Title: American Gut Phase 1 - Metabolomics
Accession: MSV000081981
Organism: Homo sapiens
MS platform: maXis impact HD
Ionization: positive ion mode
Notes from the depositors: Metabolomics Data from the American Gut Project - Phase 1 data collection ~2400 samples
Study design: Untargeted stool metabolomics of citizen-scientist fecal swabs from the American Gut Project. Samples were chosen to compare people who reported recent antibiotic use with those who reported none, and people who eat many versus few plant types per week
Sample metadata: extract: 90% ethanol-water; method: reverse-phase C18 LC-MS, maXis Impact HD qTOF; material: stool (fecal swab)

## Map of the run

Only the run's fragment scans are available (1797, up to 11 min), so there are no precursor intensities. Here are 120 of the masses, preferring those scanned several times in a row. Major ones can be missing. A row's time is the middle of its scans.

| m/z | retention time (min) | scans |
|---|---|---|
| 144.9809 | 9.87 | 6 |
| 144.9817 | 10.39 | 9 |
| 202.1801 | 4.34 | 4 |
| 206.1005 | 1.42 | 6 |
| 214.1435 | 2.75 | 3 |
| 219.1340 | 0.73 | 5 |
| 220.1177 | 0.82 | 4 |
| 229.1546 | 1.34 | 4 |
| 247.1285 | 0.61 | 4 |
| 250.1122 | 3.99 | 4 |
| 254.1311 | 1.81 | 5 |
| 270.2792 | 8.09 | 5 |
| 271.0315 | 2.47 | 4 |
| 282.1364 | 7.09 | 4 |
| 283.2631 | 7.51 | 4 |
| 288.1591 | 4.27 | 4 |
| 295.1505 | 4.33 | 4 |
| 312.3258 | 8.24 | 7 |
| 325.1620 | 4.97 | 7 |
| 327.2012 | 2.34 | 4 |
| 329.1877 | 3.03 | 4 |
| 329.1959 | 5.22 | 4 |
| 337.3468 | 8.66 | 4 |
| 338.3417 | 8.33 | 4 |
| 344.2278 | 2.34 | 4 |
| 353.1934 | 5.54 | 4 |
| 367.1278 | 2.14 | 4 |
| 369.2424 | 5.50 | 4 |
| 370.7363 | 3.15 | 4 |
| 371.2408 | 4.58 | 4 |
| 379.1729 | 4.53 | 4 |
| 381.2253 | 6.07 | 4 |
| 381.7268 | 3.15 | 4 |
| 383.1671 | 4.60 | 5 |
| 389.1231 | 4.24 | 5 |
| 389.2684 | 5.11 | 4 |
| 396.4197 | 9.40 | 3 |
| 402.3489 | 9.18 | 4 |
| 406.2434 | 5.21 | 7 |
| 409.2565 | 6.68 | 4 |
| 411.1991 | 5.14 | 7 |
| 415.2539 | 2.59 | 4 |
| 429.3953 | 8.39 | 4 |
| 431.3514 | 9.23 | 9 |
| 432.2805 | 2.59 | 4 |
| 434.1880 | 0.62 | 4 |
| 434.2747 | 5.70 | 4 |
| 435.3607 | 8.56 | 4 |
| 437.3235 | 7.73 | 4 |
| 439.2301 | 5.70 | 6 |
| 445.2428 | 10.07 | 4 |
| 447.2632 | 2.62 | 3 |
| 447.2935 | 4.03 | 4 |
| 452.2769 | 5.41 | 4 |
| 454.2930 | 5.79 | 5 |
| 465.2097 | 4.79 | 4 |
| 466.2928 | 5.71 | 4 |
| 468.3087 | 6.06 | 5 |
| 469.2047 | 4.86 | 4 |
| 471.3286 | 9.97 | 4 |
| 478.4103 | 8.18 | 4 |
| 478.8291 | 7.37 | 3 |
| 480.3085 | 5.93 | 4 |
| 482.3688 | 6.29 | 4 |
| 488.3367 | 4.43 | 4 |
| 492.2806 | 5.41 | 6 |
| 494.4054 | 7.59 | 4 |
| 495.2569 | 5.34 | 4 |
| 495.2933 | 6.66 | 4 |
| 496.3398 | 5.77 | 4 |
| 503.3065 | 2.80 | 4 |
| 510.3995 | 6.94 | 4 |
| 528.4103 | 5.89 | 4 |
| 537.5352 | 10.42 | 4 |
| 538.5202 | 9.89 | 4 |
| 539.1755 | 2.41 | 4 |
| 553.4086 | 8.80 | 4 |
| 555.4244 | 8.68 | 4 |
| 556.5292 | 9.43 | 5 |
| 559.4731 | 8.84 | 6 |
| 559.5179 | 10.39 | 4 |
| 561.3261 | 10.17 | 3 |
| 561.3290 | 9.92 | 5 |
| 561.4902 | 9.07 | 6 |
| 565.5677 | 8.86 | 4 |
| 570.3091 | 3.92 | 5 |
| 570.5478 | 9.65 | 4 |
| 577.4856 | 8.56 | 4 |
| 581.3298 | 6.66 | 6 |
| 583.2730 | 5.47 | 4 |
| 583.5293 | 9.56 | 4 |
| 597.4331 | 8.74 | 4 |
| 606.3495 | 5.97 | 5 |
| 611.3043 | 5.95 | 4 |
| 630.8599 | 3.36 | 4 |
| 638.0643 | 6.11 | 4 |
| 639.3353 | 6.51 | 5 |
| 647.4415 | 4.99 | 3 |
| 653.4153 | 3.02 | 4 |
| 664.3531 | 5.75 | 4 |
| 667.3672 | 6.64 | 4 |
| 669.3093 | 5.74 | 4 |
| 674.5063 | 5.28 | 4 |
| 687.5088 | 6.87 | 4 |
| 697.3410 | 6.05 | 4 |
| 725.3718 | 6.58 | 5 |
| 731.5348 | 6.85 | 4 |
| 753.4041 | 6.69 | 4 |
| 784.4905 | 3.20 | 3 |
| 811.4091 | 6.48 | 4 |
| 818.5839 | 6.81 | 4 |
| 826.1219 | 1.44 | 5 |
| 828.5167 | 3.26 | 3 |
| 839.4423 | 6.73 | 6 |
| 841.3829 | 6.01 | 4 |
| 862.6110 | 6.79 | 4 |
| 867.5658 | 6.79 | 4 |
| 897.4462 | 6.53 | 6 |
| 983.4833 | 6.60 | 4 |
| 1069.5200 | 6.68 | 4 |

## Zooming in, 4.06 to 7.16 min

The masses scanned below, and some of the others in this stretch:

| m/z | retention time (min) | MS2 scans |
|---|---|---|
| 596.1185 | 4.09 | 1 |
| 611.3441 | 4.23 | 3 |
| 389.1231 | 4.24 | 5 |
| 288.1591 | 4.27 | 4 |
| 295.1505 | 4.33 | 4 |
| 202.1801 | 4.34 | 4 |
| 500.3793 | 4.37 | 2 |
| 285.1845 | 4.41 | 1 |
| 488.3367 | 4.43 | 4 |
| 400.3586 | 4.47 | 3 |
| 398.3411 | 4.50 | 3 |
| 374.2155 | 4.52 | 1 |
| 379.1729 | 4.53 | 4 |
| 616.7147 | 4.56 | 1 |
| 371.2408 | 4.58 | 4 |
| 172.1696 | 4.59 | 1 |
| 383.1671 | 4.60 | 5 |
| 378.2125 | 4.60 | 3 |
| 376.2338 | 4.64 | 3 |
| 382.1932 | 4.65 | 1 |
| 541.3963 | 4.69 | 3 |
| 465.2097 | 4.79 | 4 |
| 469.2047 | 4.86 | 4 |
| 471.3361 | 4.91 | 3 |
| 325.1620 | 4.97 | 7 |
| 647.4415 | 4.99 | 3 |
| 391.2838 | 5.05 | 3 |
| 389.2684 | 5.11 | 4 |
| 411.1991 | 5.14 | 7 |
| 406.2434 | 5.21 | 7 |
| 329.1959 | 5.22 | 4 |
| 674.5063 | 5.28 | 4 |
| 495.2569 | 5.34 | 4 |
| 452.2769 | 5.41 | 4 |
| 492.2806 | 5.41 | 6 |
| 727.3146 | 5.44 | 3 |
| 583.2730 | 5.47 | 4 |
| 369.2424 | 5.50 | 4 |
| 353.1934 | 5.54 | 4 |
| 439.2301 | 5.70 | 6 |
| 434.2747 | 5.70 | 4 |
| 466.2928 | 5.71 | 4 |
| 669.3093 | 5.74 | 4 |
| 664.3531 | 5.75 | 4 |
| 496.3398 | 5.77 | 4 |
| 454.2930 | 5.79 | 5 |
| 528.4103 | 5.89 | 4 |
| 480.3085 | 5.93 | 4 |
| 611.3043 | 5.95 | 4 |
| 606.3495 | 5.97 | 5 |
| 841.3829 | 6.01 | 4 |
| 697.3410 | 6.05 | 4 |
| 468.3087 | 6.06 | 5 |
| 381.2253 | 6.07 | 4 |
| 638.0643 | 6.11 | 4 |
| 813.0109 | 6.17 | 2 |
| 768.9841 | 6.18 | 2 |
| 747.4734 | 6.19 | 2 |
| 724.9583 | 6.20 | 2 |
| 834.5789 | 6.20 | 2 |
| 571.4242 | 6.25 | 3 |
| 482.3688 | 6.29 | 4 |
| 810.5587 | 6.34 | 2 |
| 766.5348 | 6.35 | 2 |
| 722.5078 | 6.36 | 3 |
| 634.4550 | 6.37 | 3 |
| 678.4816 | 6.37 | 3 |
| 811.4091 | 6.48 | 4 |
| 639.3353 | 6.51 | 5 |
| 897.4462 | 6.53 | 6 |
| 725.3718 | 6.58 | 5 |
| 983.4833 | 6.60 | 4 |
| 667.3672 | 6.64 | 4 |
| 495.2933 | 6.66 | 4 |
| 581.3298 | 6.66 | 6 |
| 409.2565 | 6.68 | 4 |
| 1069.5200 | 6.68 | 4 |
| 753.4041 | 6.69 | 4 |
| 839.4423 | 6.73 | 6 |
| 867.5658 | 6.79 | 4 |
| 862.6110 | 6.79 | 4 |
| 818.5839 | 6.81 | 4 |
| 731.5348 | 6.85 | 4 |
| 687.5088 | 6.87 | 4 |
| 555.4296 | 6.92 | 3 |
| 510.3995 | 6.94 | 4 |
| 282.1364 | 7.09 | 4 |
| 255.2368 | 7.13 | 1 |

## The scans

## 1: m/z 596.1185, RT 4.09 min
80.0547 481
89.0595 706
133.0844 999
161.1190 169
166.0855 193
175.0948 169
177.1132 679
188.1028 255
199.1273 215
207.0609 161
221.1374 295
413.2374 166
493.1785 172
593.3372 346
Small ions: 89.0595 C4H9O2+.

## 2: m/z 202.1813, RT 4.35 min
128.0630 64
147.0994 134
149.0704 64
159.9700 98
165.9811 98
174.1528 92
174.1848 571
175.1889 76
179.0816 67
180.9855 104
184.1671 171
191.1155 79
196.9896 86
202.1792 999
Ion formula C11H24NO2+; adduct and structure open. A better scan would help confirm this.

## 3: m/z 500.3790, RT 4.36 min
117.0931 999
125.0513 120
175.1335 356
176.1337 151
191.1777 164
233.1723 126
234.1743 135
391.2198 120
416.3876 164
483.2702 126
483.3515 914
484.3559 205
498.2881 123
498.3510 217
Best ion formula, uncertain: C24H54NO9+. Much of the strong signal is not assigned to this ion.

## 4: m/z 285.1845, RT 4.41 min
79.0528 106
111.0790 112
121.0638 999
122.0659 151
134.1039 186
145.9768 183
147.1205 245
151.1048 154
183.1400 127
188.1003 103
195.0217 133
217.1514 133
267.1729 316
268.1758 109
Ion formula C19H25O2+; adduct and structure open.

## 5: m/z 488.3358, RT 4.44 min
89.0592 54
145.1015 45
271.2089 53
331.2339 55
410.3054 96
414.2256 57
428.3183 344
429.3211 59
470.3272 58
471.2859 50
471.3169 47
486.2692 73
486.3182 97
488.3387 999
Best ion formula, uncertain: C29H46NO5+.

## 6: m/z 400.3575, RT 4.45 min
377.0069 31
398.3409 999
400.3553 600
Ion formula C27H46NO+; adduct and structure open. A better scan would help confirm this.

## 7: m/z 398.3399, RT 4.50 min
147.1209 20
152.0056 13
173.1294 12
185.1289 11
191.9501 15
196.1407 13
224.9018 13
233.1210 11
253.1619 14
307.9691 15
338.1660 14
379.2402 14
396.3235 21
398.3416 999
Best ion formula, uncertain: C27H44NO+. A better scan would help confirm this.

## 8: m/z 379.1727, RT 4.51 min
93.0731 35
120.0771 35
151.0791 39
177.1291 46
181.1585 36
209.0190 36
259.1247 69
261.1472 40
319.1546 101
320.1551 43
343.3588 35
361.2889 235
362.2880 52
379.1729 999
Ion formula C18H28NaO7+; adduct and structure open. A better scan would help confirm this.

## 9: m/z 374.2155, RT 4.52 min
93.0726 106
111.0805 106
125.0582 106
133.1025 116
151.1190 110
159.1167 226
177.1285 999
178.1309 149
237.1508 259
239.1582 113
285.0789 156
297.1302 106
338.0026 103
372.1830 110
Ion formula C18H32NO7+; adduct and structure open. A better scan would help confirm this.

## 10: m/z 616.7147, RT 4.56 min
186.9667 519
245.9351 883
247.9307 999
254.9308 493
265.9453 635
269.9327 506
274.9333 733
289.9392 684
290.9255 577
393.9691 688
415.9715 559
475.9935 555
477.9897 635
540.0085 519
Likely inorganic or metal-containing ion. A better scan would help confirm this. (p = 0.78)

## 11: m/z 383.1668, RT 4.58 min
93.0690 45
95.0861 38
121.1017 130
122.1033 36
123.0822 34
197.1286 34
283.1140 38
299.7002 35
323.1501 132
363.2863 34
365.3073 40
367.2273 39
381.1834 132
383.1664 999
Best ion formula, uncertain: C17H28NaO8+. A better scan would help confirm this.

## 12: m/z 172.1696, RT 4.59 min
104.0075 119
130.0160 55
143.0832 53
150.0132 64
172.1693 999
Ion formula C10H22NO+; adduct and structure open.

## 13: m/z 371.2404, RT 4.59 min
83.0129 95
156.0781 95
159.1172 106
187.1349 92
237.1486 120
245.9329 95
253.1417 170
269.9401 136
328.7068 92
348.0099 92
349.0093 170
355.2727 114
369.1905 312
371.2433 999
Small ions: 159.1172 C12H15+, 83.0129 C4H3O2+.

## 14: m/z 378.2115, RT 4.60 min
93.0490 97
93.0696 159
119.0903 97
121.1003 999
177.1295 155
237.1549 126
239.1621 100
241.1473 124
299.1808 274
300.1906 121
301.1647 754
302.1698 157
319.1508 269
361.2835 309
Ion formula C17H32NO8+; adduct and structure open. A better scan would help confirm this. (p = 0.94).
Peaks:
- m/z 301.1647 C15H25O6+ (C2H7NO2 lost)
- m/z 121.1003 C9H13+
- m/z 93.0696 C7H9+

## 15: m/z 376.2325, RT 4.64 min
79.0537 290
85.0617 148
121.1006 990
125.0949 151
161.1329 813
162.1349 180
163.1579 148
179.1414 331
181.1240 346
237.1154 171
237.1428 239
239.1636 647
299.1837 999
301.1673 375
C18H34NO7+; most likely C18H30O7 as [M+NH4]+. No structure assigned. A better scan would help confirm this. (p = 0.89).
Peaks:
- m/z 299.1837 C16H27O5+ (C2H7NO2 lost)
- m/z 239.1636 C14H23O3+
- m/z 161.1329 C12H17+
- m/z 125.0949 C8H13O+
- m/z 121.1006 C9H13+
- m/z 79.0537 C6H7+

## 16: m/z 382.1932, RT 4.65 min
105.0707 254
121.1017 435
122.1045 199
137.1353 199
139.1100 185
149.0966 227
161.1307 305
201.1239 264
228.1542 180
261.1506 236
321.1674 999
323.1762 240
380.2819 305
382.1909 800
Best ion formula, uncertain: C22H25FN3O2+. A better scan would help confirm this.

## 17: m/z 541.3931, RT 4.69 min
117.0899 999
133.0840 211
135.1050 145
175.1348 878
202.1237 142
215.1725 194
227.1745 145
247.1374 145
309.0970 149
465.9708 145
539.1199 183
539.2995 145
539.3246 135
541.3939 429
Ion formula C27H57O10+; adduct and structure open. A better scan would help confirm this. Much of the strong signal is not assigned to this ion.

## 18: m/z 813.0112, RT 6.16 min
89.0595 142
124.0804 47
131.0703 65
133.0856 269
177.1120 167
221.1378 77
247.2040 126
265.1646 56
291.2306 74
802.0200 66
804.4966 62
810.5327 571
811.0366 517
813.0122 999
Small ions: 131.0703 C6H11O3+, 89.0595 C4H9O2+.

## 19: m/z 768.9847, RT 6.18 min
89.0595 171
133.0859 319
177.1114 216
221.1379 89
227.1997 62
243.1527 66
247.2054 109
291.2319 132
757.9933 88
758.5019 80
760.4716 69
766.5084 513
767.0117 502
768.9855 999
Small ions: 133.0859 C6H13O3+, 89.0595 C4H9O2+.

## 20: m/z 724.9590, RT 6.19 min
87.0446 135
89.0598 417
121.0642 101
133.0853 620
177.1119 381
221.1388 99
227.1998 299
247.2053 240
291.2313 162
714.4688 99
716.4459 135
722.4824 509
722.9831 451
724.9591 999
Small ions: 89.0598 C4H9O2+, 87.0446 C4H7O2+.

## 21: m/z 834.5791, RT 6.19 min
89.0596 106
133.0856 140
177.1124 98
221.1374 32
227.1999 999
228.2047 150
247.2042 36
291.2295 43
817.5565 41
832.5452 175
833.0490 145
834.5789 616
[M+NH4]+ of C40H80O16; probably CCCCCCCCCCCC(=O)OCCOCCOCCOCCOCCOCCOCCOCCOCCOCCOCCOCCOCCOCCO or a near isomer. (p = 0.75). Class: Fatty Acyls.
Peaks:
- m/z 834.5789 C40H84NO16+ (precursor)
- m/z 291.2295 C19H31O2+
- m/z 227.1999 C14H27O2+
- m/z 177.1124 C8H17O4+
- m/z 133.0856 C6H13O3+
- m/z 89.0596 C4H9O2+

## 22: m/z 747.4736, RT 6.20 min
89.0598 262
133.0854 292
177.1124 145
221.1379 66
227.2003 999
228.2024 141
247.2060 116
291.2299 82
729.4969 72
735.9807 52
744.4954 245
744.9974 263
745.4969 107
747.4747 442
Ranked ion formulas (unconfirmed): C35H71O16+, score 0.14. Small ions: 89.0598 C4H9O2+.

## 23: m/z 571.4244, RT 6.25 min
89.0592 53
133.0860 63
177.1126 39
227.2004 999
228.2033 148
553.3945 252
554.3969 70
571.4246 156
Ranked ion formulas (unconfirmed): C33H55N4O4+, score 0.12. Small ions: 133.0860 C6H13O3+, 89.0592 C4H9O2+.

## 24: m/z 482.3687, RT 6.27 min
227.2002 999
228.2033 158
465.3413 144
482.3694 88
[M+NH4]+ of C24H48O8; probably CCCCCCCCCCCC(=O)OCCOCCOCCOCCOCCOCCO or a near isomer. (p = 0.77).
Peaks:
- m/z 482.3694 C24H52NO8+ (precursor)
- m/z 465.3413 C24H49O8+ (NH3 lost)
- m/z 227.2002 C14H27O2+

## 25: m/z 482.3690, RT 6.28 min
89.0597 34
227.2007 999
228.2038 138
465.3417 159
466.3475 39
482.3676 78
[M+NH4]+ of C24H48O8; probably CCCCCCCCCCCC(=O)OCCOCCOCCOCCOCCOCCO or a near isomer. (p = 0.77).
Peaks:
- m/z 482.3676 C24H52NO8+ (precursor)
- m/z 465.3417 C24H49O8+ (NH3 lost)
- m/z 227.2007 C14H27O2+

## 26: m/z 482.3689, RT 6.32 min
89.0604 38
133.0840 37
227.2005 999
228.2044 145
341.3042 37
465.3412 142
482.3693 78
[M+NH4]+ of C24H48O8; probably CCCCCCCCCCCC(=O)OCCOCCOCCOCCOCCOCCO or a near isomer. (p = 0.77).
Peaks:
- m/z 482.3693 C24H52NO8+ (precursor)
- m/z 465.3412 C24H49O8+ (NH3 lost)
- m/z 227.2005 C14H27O2+

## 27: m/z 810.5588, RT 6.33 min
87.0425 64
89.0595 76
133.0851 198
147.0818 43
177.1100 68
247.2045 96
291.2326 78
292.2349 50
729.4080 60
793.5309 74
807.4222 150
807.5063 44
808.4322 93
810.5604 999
[M+NH4]+ of C41H76O14; best candidate, uncertain: CCCCCCCCCc1ccc(OCCOCCOCCOCCOCCOCCOCCOCCOCCOCCOCCOCCOCCO)cc1.

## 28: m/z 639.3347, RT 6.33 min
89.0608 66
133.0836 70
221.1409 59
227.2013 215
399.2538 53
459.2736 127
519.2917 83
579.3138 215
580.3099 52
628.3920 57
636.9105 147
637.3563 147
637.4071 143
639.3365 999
Best ion formula, uncertain: C31H52NaO12+. A better scan would help confirm this.

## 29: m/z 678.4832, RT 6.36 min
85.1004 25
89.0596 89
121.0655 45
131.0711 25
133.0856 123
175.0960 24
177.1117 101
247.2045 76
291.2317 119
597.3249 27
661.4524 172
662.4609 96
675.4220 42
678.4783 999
C35H68NO11+; most likely C35H64O11 as [M+NH4]+. No structure assigned. (p = 0.72).
Peaks:
- m/z 678.4783 C35H68NO11+ (precursor)
- m/z 661.4524 C35H65O11+ (NH3 lost)
- m/z 291.2317 C19H31O2+
- m/z 247.2045 C17H27O+
- m/z 177.1117 C8H17O4+
- m/z 175.0960 C8H15O4+
- m/z 133.0856 C6H13O3+
- m/z 121.0655 C8H9O+
- m/z 89.0596 C4H9O2+
- m/z 85.1004 C6H13+
Possible structures for C35H64O11 [M+NH4]+ (probability):
- 0.26 CCCCCCCCCc1ccc(OCCOCCOCCOCCOCCOCCOCCOCCOCCOCCO)cc1
- 0.16 CCCCCCC(C)(C)c1ccc(OCCOCCOCCOCCOCCOCCOCCOCCOCCOCCO)cc1
- 0.04 CC(C)CC(C)CC(C)c1ccc(OCCOCCOCCOCCOCCOCCOCCOCCOCCOCCO)cc1
- 0.54 other

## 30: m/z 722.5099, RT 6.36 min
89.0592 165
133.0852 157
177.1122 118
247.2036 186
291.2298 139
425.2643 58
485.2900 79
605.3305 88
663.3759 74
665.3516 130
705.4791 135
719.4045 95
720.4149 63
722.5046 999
Ion formula C37H72NO12+; adduct and structure open. A better scan would help confirm this.

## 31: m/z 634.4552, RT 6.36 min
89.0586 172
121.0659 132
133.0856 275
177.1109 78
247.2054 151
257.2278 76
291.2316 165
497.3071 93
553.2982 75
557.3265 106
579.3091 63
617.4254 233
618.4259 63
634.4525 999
[M+NH4]+ of C33H60O10; best candidate, uncertain: Nonoxynol-9, CCCCCCCCCc1ccc(OCCOCCOCCOCCOCCOCCOCCOCCOCCO)cc1. (p = 0.58).
Peaks:
- m/z 634.4525 C33H64NO10+ (precursor)
- m/z 617.4254 C33H61O10+ (NH3 lost)
- m/z 291.2316 C19H31O2+
- m/z 247.2054 C17H27O+
- m/z 177.1109 C8H17O4+
- m/z 133.0856 C6H13O3+
- m/z 89.0586 C4H9O2+
Possible structures for C33H60O10 [M+NH4]+ (probability):
- 0.58 Nonoxynol-9, CCCCCCCCCc1ccc(OCCOCCOCCOCCOCCOCCOCCOCCOCCO)cc1
- 0.42 other

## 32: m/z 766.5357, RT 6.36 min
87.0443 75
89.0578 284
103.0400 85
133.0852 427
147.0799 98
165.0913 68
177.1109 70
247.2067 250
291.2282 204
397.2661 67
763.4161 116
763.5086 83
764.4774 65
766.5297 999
Best ion formula, uncertain: C39H76NO13+.

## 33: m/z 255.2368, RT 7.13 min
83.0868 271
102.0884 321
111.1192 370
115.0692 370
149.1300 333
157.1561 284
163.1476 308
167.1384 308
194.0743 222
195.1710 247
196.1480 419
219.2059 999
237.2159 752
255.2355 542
No confident match or formula.

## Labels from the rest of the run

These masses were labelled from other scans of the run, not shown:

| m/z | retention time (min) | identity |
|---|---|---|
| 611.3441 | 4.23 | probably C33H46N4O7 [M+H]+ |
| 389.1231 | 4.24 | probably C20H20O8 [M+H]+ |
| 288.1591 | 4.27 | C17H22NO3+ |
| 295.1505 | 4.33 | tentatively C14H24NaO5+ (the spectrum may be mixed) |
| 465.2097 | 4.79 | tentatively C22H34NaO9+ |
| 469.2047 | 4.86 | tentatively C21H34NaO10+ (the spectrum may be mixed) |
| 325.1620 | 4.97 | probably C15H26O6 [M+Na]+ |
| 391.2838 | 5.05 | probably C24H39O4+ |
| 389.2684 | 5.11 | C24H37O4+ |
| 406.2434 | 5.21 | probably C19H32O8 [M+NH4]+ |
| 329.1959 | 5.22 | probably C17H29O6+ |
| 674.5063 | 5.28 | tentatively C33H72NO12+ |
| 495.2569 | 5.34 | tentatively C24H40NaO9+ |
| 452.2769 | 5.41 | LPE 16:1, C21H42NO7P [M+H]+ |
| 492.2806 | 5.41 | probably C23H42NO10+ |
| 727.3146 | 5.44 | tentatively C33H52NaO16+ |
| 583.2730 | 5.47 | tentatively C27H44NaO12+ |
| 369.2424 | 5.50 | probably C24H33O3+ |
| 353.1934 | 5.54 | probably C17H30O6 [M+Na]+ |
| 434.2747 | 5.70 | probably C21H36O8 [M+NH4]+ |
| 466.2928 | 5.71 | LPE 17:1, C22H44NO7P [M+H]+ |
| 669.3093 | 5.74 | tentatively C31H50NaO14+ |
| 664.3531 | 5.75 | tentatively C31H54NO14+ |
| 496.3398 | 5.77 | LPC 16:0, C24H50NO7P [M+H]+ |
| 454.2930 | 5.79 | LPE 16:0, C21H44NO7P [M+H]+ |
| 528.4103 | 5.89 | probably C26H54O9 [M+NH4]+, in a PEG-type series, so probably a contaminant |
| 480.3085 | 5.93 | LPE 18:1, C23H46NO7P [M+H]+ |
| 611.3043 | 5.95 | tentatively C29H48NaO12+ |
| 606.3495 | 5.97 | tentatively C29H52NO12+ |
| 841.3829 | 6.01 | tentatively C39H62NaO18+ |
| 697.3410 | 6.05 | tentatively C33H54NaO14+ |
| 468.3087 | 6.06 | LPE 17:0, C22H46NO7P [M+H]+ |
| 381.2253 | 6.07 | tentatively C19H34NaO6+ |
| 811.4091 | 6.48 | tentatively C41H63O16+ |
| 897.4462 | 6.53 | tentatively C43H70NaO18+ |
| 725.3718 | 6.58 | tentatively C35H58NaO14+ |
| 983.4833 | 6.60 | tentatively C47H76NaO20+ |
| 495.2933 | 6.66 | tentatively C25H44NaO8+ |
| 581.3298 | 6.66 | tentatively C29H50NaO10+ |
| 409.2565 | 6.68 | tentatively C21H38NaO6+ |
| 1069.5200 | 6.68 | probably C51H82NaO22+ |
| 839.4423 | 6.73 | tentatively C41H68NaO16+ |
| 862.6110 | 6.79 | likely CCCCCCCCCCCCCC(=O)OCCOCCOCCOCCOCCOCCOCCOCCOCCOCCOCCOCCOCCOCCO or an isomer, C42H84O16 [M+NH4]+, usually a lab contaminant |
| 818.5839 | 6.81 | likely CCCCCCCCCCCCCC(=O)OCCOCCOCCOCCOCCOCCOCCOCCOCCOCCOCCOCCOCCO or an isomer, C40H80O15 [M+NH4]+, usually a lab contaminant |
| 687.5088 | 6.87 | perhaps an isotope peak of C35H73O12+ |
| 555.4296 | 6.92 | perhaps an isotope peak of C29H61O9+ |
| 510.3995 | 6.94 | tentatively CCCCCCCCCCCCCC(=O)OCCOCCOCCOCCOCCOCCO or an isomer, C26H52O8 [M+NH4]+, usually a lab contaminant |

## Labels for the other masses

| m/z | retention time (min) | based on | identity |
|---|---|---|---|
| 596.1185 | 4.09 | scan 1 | unknown |
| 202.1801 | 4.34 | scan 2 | probably C11H24NO2+ |
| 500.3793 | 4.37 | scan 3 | tentatively C24H54NO9+ (the spectrum may be mixed) |
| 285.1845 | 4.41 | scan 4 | probably C19H25O2+ |
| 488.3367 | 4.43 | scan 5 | tentatively C29H46NO5+ |
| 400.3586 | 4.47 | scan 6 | probably C27H46NO+ |
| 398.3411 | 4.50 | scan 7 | tentatively C27H44NO+ |
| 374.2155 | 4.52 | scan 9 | probably C18H32NO7+ |
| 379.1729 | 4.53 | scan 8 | probably C18H28NaO7+ |
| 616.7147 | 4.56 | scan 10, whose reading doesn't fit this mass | unknown |
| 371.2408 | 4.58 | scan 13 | unknown |
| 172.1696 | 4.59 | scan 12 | probably C10H22NO+ |
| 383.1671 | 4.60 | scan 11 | tentatively C17H28NaO8+ |
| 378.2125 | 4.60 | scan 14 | probably C17H32NO8+ |
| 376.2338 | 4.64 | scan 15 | probably C18H30O7 [M+NH4]+ |
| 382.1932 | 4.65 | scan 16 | tentatively C22H25FN3O2+ |
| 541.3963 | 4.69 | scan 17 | probably C27H57O10+ (the spectrum may be mixed) |
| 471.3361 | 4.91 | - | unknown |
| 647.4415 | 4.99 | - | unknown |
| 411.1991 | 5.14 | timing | probably [M+Na]+ of the molecule that gives 406.2434 (C19H32O8) |
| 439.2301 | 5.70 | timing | probably [M+Na]+ of the molecule that gives 434.2747 (C21H36O8) |
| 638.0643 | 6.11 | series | likely a PEG-type polymer or detergent, one of a series 44.026 Da apart in neutral mass |
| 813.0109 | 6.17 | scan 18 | unknown |
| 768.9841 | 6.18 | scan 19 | unknown |
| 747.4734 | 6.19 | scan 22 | unknown |
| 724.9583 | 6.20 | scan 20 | unknown |
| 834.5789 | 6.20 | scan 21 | likely CCCCCCCCCCCC(=O)OCCOCCOCCOCCOCCOCCOCCOCCOCCOCCOCCOCCOCCOCCO or an isomer, C40H80O16 [M+NH4]+, usually a lab contaminant |
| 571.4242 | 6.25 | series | likely a PEG-type polymer or detergent, one of a series 44.026 Da apart in neutral mass |
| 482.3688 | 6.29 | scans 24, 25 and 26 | likely CCCCCCCCCCCC(=O)OCCOCCOCCOCCOCCOCCO or an isomer, C24H48O8 [M+NH4]+, usually a lab contaminant |
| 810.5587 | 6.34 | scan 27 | tentatively CCCCCCCCCc1ccc(OCCOCCOCCOCCOCCOCCOCCOCCOCCOCCOCCOCCOCCO)cc1, C41H76O14 [M+NH4]+, usually a lab contaminant |
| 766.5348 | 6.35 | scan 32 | tentatively C39H76NO13+, in a PEG-type series, so probably a contaminant |
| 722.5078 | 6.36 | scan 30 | probably C37H72NO12+, in a PEG-type series, so probably a contaminant |
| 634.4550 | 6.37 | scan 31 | tentatively Nonoxynol-9, C33H60O10 [M+NH4]+, usually a lab contaminant |
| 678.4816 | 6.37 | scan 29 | probably C35H64O11 [M+NH4]+, in a PEG-type series, so probably a contaminant |
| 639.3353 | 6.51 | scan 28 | tentatively C31H52NaO12+ |
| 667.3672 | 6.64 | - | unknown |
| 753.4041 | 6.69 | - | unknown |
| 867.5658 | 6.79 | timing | probably [M+Na]+ of the molecule that gives 862.6110 (C42H84O16), usually a lab contaminant |
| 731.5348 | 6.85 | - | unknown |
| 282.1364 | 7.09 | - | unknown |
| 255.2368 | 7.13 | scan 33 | unknown |

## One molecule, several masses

- At 5.21 min, 2 masses probably come from one molecule, C19H32O8: 406.2434 [M+NH4]+ and 411.1991 [M+Na]+.
- At 5.70 min, 2 masses probably come from one molecule, C21H36O8: 434.2747 [M+NH4]+ and 439.2301 [M+Na]+.
- At 6.79 min, 2 masses probably come from one molecule, likely CCCCCCCCCCCCCC(=O)OCCOCCOCCOCCOCCOCCOCCOCCOCCOCCOCCOCCOCCOCCO or an isomer (C42H84O16), usually a lab contaminant: 862.6110 [M+NH4]+ and 867.5658 [M+Na]+.